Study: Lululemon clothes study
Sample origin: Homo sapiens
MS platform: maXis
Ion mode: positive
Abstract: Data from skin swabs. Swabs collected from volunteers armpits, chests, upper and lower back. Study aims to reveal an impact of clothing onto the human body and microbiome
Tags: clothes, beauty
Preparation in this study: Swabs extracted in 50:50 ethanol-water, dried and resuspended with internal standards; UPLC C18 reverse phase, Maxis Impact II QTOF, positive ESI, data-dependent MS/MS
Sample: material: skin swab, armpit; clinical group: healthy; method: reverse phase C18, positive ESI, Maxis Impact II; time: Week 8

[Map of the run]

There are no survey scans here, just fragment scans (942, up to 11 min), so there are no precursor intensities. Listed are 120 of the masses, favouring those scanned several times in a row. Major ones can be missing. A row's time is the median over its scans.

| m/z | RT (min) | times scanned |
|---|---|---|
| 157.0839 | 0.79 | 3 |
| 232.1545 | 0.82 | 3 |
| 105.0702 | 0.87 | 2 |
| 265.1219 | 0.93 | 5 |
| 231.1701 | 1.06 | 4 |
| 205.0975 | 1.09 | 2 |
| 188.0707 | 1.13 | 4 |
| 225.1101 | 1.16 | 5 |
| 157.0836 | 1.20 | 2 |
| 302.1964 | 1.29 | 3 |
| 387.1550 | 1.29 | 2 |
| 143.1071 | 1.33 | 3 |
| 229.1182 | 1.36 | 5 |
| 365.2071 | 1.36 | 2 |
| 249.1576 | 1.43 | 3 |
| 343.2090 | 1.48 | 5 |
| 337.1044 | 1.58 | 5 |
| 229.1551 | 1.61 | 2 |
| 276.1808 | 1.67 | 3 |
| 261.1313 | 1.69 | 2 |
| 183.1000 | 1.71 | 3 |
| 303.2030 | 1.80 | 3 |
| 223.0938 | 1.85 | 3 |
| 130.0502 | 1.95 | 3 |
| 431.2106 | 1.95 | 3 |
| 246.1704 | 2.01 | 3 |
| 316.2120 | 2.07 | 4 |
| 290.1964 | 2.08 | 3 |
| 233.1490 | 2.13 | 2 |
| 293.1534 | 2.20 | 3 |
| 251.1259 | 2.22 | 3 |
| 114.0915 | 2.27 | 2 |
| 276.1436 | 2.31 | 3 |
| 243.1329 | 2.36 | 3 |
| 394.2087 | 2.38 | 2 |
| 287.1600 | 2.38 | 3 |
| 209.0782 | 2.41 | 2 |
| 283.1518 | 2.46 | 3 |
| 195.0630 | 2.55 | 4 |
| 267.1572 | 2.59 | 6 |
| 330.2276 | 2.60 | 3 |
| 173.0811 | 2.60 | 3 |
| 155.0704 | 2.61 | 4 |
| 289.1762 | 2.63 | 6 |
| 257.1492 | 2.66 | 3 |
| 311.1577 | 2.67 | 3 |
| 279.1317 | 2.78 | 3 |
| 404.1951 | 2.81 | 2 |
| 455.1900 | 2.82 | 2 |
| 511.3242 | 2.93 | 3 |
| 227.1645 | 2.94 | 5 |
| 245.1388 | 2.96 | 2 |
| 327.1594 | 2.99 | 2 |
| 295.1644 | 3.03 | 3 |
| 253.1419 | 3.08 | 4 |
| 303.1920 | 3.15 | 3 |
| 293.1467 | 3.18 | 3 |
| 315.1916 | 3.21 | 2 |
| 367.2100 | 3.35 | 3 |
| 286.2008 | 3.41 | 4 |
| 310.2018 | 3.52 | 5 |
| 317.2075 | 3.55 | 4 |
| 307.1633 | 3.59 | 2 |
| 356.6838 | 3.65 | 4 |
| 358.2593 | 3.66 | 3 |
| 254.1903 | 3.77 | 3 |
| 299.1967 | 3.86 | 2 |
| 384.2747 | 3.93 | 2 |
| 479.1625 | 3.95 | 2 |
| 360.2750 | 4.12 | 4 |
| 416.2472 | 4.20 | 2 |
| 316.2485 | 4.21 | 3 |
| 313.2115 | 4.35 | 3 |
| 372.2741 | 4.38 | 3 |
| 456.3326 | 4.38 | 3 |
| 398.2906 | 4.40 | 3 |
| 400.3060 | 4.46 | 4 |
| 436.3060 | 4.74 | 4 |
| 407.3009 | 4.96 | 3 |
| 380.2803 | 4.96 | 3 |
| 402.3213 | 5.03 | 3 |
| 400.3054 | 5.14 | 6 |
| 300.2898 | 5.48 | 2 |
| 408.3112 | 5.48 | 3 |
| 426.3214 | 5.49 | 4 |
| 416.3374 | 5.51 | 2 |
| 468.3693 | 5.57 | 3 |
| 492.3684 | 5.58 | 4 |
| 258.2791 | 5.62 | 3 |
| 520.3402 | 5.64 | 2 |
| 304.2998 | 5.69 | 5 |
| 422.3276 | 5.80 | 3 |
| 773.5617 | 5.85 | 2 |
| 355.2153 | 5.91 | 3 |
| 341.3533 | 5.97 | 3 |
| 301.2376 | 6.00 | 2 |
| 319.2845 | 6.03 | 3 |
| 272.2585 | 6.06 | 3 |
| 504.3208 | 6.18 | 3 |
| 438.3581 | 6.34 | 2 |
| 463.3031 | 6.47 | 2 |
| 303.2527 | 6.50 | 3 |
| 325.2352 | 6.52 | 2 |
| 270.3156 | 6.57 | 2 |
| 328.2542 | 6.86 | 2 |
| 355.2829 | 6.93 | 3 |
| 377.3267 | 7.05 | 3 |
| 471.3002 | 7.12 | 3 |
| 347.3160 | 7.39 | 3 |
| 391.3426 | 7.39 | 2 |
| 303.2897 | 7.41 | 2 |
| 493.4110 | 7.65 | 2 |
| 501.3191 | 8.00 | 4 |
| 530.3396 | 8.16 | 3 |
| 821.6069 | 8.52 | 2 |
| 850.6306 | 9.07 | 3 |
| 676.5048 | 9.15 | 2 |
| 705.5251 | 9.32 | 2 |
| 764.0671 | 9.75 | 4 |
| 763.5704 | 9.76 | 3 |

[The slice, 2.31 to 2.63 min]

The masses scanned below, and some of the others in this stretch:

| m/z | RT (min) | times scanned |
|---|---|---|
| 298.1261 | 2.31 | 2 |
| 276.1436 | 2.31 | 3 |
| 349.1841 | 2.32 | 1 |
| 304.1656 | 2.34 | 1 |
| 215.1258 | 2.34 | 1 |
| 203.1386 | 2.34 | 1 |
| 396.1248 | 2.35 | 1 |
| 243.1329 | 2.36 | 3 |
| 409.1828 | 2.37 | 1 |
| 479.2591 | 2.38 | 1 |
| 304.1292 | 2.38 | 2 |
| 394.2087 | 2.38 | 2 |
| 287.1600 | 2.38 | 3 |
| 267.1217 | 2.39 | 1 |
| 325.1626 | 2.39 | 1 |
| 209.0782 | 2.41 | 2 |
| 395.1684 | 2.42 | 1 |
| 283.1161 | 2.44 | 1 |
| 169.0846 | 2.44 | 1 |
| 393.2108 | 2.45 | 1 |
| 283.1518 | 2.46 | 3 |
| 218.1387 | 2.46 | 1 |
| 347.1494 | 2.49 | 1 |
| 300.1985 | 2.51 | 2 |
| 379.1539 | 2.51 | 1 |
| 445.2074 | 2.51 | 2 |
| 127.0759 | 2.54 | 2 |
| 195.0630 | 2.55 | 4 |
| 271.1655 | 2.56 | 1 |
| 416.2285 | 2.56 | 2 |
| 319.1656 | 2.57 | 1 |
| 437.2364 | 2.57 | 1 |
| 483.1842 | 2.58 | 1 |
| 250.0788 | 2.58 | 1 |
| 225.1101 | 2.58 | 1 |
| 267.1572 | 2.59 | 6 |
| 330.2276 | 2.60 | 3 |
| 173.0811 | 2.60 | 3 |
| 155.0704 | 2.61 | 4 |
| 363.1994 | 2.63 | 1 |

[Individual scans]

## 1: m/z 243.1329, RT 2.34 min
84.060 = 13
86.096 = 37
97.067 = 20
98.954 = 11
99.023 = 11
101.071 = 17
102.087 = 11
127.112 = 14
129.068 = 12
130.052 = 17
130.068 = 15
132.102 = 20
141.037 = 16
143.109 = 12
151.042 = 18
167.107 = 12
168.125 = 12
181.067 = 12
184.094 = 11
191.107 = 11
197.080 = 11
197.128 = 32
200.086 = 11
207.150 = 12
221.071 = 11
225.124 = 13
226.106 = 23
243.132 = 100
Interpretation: Ion formula probably C11H19N2O4+.

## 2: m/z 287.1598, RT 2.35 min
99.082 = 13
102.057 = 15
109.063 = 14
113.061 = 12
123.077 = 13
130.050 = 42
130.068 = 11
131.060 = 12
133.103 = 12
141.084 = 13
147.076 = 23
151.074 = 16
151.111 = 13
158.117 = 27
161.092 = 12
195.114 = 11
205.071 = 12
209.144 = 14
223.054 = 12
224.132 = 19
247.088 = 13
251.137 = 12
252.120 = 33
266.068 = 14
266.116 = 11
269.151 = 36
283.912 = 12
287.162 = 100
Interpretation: Ion formula probably C13H23N2O5+. Confidence 0.81. Likely class: Carboxylic acids and derivatives.
Annotated peaks: 287.162 C13H23N2O5+ (precursor) | 269.151 C13H21N2O4+ (loss of H2O) | 252.120 C13H18NO4+ (loss of H2O + NH3) | 251.137 C13H19N2O3+ (loss of 2 H2O) | 195.114 C10H15N2O2+ (loss of C3H8O3) | 161.092 C6H13N2O3+ | 158.117 C8H16NO2+ | 151.111 C10H15O+ | 151.074 C9H11O2+ | 147.076 C5H11N2O3+ | 131.060 C8H7N2+ | 130.050 C5H8NO3+ | 123.077 C3H11N2O3+ | 113.061 C6H9O2+ | 109.063 C7H9O+ | 102.057 C4H8NO2+ | 99.082 C6H11O+

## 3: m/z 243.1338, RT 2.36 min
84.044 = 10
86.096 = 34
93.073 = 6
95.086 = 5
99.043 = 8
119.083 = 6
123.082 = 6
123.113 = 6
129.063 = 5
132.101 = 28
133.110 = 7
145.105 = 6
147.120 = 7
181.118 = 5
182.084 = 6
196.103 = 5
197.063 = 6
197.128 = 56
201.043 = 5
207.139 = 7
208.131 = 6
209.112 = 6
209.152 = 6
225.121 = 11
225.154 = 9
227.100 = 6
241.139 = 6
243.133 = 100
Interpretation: Ion C11H19N2O4+, likely [M+H]+ of C11H18N2O4; structure open. Confidence 0.84. Likely class: Carboxylic acids and derivatives.
Possible structures for C11H18N2O4 [M+H]+ (probability): Pyroglutamylleucine, CC(C)CC(NC(=O)C1CCC(=O)N1)C(=O)O (0.38) | PyroglutamylIsoleucine, CCC(C)C(NC(=O)C1CCC(=O)N1)C(=O)O (0.06) | not listed (0.56)
Annotated peaks: 243.133 C11H19N2O4+ (precursor) | 225.121 C11H17N2O3+ (loss of H2O) | 197.128 C10H17N2O2+ (loss of CH2O2) | 132.101 C6H14NO2+ | 123.082 C8H11O+ | 119.083 C4H11N2O2+ | 99.043 C5H7O2+ | 95.086 C7H11+ | 86.096 C5H12N+ | 84.044 C4H6NO+

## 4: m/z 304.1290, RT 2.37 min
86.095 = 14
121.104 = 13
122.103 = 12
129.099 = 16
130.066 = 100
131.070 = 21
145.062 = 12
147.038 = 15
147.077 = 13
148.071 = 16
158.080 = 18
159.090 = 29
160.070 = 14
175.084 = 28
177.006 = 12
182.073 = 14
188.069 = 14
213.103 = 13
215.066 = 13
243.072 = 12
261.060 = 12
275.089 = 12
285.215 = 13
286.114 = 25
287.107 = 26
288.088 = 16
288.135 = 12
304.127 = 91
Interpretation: Ion formula probably C15H18N3O4+. Confidence 0.60.
Possible structures for C15H17N3O4 [M+H]+ (probability): indol-3-ylacetylglutamine, NC(=O)CCC(NC(=O)Cc1c[nH]c2ccccc12)C(=O)O (0.29) | CC(=O)NC(Cc1c[nH]c2ccccc12)C(=O)NCC(=O)O (0.04) | NC(=O)CCC(NC(=O)Cc1cc2ccccc2[nH]1)C(=O)O (0.03) | not listed (0.64)
Annotated peaks: 304.127 C15H18N3O4+ (precursor) | 213.103 C13H13N2O+ (loss of C2H5NO3) | 158.080 C7H12NO3+ | 148.071 C4H10N3O3+ | 147.077 C5H11N2O3+ | 145.062 C5H9N2O3+ | 130.066 C9H8N+ | 86.095 C5H12N+

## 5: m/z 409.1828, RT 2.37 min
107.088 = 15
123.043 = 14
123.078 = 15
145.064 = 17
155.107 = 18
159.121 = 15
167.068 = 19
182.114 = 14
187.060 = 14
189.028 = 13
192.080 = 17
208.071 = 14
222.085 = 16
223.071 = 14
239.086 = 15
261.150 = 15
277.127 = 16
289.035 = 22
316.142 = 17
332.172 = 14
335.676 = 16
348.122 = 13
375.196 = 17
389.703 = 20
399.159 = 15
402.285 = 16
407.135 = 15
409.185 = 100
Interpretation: Ion formula probably C19H30NaO8+. This ion alone may not settle the call.

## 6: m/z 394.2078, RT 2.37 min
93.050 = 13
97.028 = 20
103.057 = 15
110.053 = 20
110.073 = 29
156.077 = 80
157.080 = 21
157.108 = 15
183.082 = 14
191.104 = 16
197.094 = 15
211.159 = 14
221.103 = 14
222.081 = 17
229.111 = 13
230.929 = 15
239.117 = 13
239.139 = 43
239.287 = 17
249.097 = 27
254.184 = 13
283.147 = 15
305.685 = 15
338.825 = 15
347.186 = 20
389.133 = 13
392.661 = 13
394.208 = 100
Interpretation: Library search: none. No confident formula.

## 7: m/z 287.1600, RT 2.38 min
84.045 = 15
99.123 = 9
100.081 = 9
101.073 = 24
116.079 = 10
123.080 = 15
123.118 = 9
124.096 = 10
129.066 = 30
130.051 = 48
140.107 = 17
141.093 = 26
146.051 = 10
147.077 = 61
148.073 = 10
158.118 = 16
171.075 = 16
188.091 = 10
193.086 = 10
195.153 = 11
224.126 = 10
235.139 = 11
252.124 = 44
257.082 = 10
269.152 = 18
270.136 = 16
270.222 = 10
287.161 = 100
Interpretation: Ion C13H23N2O5+, likely [M+H]+ of C13H22N2O5; structure open. Confidence 0.84. Likely class: Carboxylic acids and derivatives.
Annotated peaks: 287.161 C13H23N2O5+ (precursor) | 270.136 C13H20NO5+ (loss of NH3) | 269.152 C13H21N2O4+ (loss of H2O) | 252.124 C13H18NO4+ (loss of H2O + NH3) | 224.126 C12H18NO3+ (loss of CH5NO2) | 193.086 C11H13O3+ | 188.091 C8H14NO4+ (loss of C5H9NO) | 171.075 C7H11N2O3+ | 158.118 C8H16NO2+ | 147.077 C5H11N2O3+ | 141.093 C8H13O2+ | 140.107 C8H14NO+ | 130.051 C5H8NO3+ | 129.066 C5H9N2O2+ | 123.118 C9H15+ | 123.080 C8H11O+ | 84.045 C4H6NO+

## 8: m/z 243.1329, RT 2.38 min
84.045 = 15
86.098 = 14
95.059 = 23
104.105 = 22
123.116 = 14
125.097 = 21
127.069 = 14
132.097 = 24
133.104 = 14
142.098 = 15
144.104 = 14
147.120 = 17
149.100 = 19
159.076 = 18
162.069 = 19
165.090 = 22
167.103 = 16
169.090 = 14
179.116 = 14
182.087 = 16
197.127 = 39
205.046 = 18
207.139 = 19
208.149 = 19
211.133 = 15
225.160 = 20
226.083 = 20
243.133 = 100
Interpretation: Ion formula C11H19N2O4+; adduct and structure open. This scan alone may not settle the call.

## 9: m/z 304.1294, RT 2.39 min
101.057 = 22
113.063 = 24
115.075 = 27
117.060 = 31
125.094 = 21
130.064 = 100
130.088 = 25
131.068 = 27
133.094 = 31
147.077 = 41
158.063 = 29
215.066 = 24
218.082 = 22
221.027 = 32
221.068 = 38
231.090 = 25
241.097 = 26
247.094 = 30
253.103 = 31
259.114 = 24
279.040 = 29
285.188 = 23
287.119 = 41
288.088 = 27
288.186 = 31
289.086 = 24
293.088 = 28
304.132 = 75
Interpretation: Ion formula C15H18N3O4+; adduct and structure open. This scan alone may not settle the call.

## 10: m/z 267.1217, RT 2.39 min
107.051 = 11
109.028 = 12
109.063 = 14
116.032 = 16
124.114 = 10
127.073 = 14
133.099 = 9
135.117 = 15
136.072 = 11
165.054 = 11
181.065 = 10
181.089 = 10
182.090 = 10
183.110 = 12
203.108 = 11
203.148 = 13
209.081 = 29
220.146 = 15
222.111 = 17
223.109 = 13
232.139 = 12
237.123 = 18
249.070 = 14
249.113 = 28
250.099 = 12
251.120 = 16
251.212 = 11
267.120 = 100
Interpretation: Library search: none. No confident formula. Neutral losses: H2O to 249.113. By mass alone: 116.032 C4H6NO3+.

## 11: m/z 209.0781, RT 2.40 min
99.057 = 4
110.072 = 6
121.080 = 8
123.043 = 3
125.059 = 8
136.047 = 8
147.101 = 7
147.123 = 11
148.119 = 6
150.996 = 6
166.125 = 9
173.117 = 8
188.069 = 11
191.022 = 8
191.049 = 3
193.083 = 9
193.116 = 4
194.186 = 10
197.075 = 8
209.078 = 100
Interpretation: Ion formula probably C9H14NaO4+. This scan alone may not settle the call.

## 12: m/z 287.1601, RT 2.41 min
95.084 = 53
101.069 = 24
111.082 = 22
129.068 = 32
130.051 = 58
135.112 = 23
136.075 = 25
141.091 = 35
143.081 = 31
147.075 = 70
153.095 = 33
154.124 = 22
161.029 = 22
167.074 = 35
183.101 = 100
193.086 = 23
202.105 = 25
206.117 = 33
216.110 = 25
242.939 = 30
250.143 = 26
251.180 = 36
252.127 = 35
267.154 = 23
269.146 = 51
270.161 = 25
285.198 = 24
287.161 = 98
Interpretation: Ion C13H23N2O5+, likely [M+H]+ of C13H22N2O5; structure open. Confidence 0.75. Likely class: Carboxylic acids and derivatives. This scan alone may not settle the call.
Annotated peaks: 287.161 C13H23N2O5+ (precursor) | 206.117 C12H16NO2+ | 193.086 C11H13O3+ | 183.101 C10H15O3+ | 154.124 C9H16NO+ | 147.075 C5H11N2O3+ | 143.081 C6H11N2O2+ | 141.091 C8H13O2+ | 136.075 C8H10NO+ | 135.112 C5H15N2O2+ | 130.051 C5H8NO3+ | 129.068 C5H9N2O2+ | 111.082 C7H11O+ | 101.069 C4H9N2O+ | 95.084 C7H11+

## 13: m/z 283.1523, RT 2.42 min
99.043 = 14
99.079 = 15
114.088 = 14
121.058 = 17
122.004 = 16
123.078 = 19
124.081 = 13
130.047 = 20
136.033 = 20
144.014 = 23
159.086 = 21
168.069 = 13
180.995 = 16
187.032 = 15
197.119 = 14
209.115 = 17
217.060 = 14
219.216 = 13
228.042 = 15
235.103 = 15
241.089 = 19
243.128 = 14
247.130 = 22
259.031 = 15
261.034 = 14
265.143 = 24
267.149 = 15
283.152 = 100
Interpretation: Ion formula probably C15H23O5+. This scan alone may not settle the call.

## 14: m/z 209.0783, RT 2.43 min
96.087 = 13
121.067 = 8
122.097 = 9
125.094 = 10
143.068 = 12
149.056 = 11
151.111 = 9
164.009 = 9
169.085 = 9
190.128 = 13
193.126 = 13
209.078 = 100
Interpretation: Ion formula probably C9H14NaO4+. This scan alone may not settle the call.

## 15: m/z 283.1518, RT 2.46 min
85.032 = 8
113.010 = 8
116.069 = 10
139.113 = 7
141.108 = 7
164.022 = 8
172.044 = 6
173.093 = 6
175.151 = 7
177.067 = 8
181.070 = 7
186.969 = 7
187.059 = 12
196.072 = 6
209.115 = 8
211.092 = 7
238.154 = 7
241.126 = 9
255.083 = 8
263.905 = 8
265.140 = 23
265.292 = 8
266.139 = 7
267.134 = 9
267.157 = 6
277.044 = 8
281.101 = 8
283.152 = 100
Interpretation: Ion formula probably C15H23O5+. This scan alone may not settle the call.

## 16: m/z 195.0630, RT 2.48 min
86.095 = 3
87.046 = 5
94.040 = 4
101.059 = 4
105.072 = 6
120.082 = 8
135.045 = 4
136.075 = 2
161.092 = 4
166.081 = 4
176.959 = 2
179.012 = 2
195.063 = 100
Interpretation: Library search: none. No confident formula. By mass alone: 87.046 C4H7O2+.

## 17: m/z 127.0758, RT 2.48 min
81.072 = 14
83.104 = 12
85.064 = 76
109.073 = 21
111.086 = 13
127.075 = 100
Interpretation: Ion C7H11O2+, likely [M+H]+ of C7H10O2; structure open. Confidence 0.86.
Possible structures for C7H10O2 [M+H]+ (probability): CC1CC(C)C(=O)C1=O (0.22) | 2,4-dimethylidene-1,3-dioxepane, C=C1CCCOC(=C)O1 (0.10) | penta-1,2-dienyl acetate, CCC=C=COC(C)=O (0.10) | not listed (0.58)
Annotated peaks: 127.075 C7H11O2+ (precursor) | 85.064 C5H9O+ (loss of C2H2O)

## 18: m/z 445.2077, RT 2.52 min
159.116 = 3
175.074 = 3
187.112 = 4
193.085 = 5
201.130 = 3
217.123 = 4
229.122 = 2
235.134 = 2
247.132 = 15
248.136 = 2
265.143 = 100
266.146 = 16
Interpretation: C21H32O10, [M+H]+: CC(C=CC1(O)C2(C)COC1(C)CC(OC1OC(CO)C(O)C(O)C1O)C2)=CC(=O)O or an isomer (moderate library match). Belongs to Prenol lipids.
Annotated peaks: 265.143 C15H21O4+ | 247.132 C15H19O3+ | 235.134 C14H19O3+ | 229.122 C15H17O2+ | 217.123 C14H17O2+ | 193.085 C11H13O3+ | 187.112 C13H15O+

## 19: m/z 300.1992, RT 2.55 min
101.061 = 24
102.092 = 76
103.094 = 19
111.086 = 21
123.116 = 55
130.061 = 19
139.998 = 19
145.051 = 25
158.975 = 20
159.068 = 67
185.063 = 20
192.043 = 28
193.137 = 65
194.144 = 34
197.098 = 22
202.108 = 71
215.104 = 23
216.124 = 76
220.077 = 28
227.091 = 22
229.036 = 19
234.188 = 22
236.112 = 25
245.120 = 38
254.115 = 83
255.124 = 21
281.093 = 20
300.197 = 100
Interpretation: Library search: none. No confident formula.

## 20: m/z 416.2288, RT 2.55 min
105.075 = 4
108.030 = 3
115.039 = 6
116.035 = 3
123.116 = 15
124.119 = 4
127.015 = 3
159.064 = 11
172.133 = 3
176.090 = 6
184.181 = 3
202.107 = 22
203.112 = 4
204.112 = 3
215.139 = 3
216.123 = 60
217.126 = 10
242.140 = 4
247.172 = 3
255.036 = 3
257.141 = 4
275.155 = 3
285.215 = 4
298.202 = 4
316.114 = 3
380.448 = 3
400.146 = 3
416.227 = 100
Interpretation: Ion C20H34NO8+, likely [M+H]+ of C20H33NO8; structure open. Confidence 0.93.
Possible structures for C20H33NO8 [M+H]+ (probability): COC(=O)CCC(=O)OCCN1C(C)(C)CC(OC(=O)CCC(=O)O)CC1(C)C (in silico) (0.17) | not listed (0.83)
Annotated peaks: 416.227 C20H34NO8+ (precursor) | 298.202 C16H28NO4+ | 257.141 C13H21O5+ | 247.172 C16H23O2+ | 242.140 C12H20NO4+ | 216.123 C10H18NO4+ | 202.107 C9H16NO4+ | 172.133 C9H18NO2+ | 159.064 C7H11O4+ | 123.116 C9H15+ | 116.035 C4H6NO3+ | 115.039 C5H7O3+ | 108.030 C2H6NO4+

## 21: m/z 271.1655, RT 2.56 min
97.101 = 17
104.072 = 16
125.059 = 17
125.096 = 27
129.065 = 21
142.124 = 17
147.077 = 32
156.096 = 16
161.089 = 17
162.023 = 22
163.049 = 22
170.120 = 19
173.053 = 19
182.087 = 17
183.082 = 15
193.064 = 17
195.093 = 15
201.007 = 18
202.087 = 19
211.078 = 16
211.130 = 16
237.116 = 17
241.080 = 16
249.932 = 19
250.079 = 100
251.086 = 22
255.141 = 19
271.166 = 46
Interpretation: Ion formula C13H23N2O4+; adduct and structure open. This ion alone may not settle the call. Some main peaks are unassigned, so the spectrum may be mixed.

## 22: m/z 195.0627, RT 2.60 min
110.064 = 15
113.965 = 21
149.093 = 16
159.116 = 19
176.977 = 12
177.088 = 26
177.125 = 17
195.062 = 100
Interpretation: Ion formula C8H12NaO4+; adduct and structure open. This ion alone may not settle the call.

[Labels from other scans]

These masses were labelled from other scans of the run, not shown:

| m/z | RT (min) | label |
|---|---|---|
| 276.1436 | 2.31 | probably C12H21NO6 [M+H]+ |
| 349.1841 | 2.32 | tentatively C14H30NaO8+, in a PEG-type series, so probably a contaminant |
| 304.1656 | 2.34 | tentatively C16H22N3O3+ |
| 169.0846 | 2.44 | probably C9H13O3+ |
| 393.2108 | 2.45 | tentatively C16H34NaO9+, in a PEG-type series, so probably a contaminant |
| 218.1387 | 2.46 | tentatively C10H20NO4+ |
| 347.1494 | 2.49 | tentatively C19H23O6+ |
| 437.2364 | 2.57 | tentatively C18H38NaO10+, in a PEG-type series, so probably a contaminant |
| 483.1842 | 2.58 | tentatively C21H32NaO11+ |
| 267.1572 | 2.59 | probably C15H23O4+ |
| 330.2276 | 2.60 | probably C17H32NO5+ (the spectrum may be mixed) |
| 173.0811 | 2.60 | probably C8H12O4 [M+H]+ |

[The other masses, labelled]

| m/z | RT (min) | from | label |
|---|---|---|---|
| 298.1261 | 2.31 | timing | probably [M+Na]+ of the molecule that gives 276.1436 (C12H21NO6) |
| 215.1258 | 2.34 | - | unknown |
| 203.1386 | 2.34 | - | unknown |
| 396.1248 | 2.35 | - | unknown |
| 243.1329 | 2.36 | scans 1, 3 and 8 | probably C11H18N2O4 [M+H]+ |
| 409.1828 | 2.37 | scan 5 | tentatively C19H30NaO8+ |
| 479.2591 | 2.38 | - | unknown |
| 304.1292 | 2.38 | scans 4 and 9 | tentatively C15H18N3O4+ |
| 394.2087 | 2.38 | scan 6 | unknown |
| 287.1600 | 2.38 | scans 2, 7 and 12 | probably C13H22N2O5 [M+H]+ |
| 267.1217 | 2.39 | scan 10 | unknown |
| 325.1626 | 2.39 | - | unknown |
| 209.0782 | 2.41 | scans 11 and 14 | tentatively C9H14NaO4+ |
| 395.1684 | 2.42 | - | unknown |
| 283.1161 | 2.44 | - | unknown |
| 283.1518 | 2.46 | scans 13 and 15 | tentatively C15H23O5+ |
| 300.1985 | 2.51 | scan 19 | unknown |
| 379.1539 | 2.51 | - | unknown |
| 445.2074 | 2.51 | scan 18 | tentatively CC(C=CC1(O)C2(C)COC1(C)CC(OC1OC(CO)C(O)C(O)C1O)C2)=CC(=O)O or an isomer, C21H32O10 [M+H]+ |
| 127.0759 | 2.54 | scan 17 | probably C7H10O2 [M+H]+ |
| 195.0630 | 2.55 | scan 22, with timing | probably [M+Na]+ of the molecule that gives 173.0811 (C8H12O4) |
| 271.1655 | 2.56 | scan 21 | probably C13H23N2O4+ (the spectrum may be mixed) |
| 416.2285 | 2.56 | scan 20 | probably C20H33NO8 [M+H]+ |
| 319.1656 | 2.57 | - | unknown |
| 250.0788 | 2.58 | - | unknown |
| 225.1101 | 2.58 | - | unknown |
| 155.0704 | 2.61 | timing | probably [M+H-H2O]+ of the molecule that gives 173.0811 (C8H12O4) |
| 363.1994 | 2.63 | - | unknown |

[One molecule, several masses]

- At 2.31 min, 2 masses probably come from one molecule, C12H21NO6: 276.1436 [M+H]+ and 298.1261 [M+Na]+.
- At 2.60 min, 3 masses probably come from one molecule, C8H12O4: 173.0811 [M+H]+, 195.0630 [M+Na]+ and 155.0704 [M+H-H2O]+.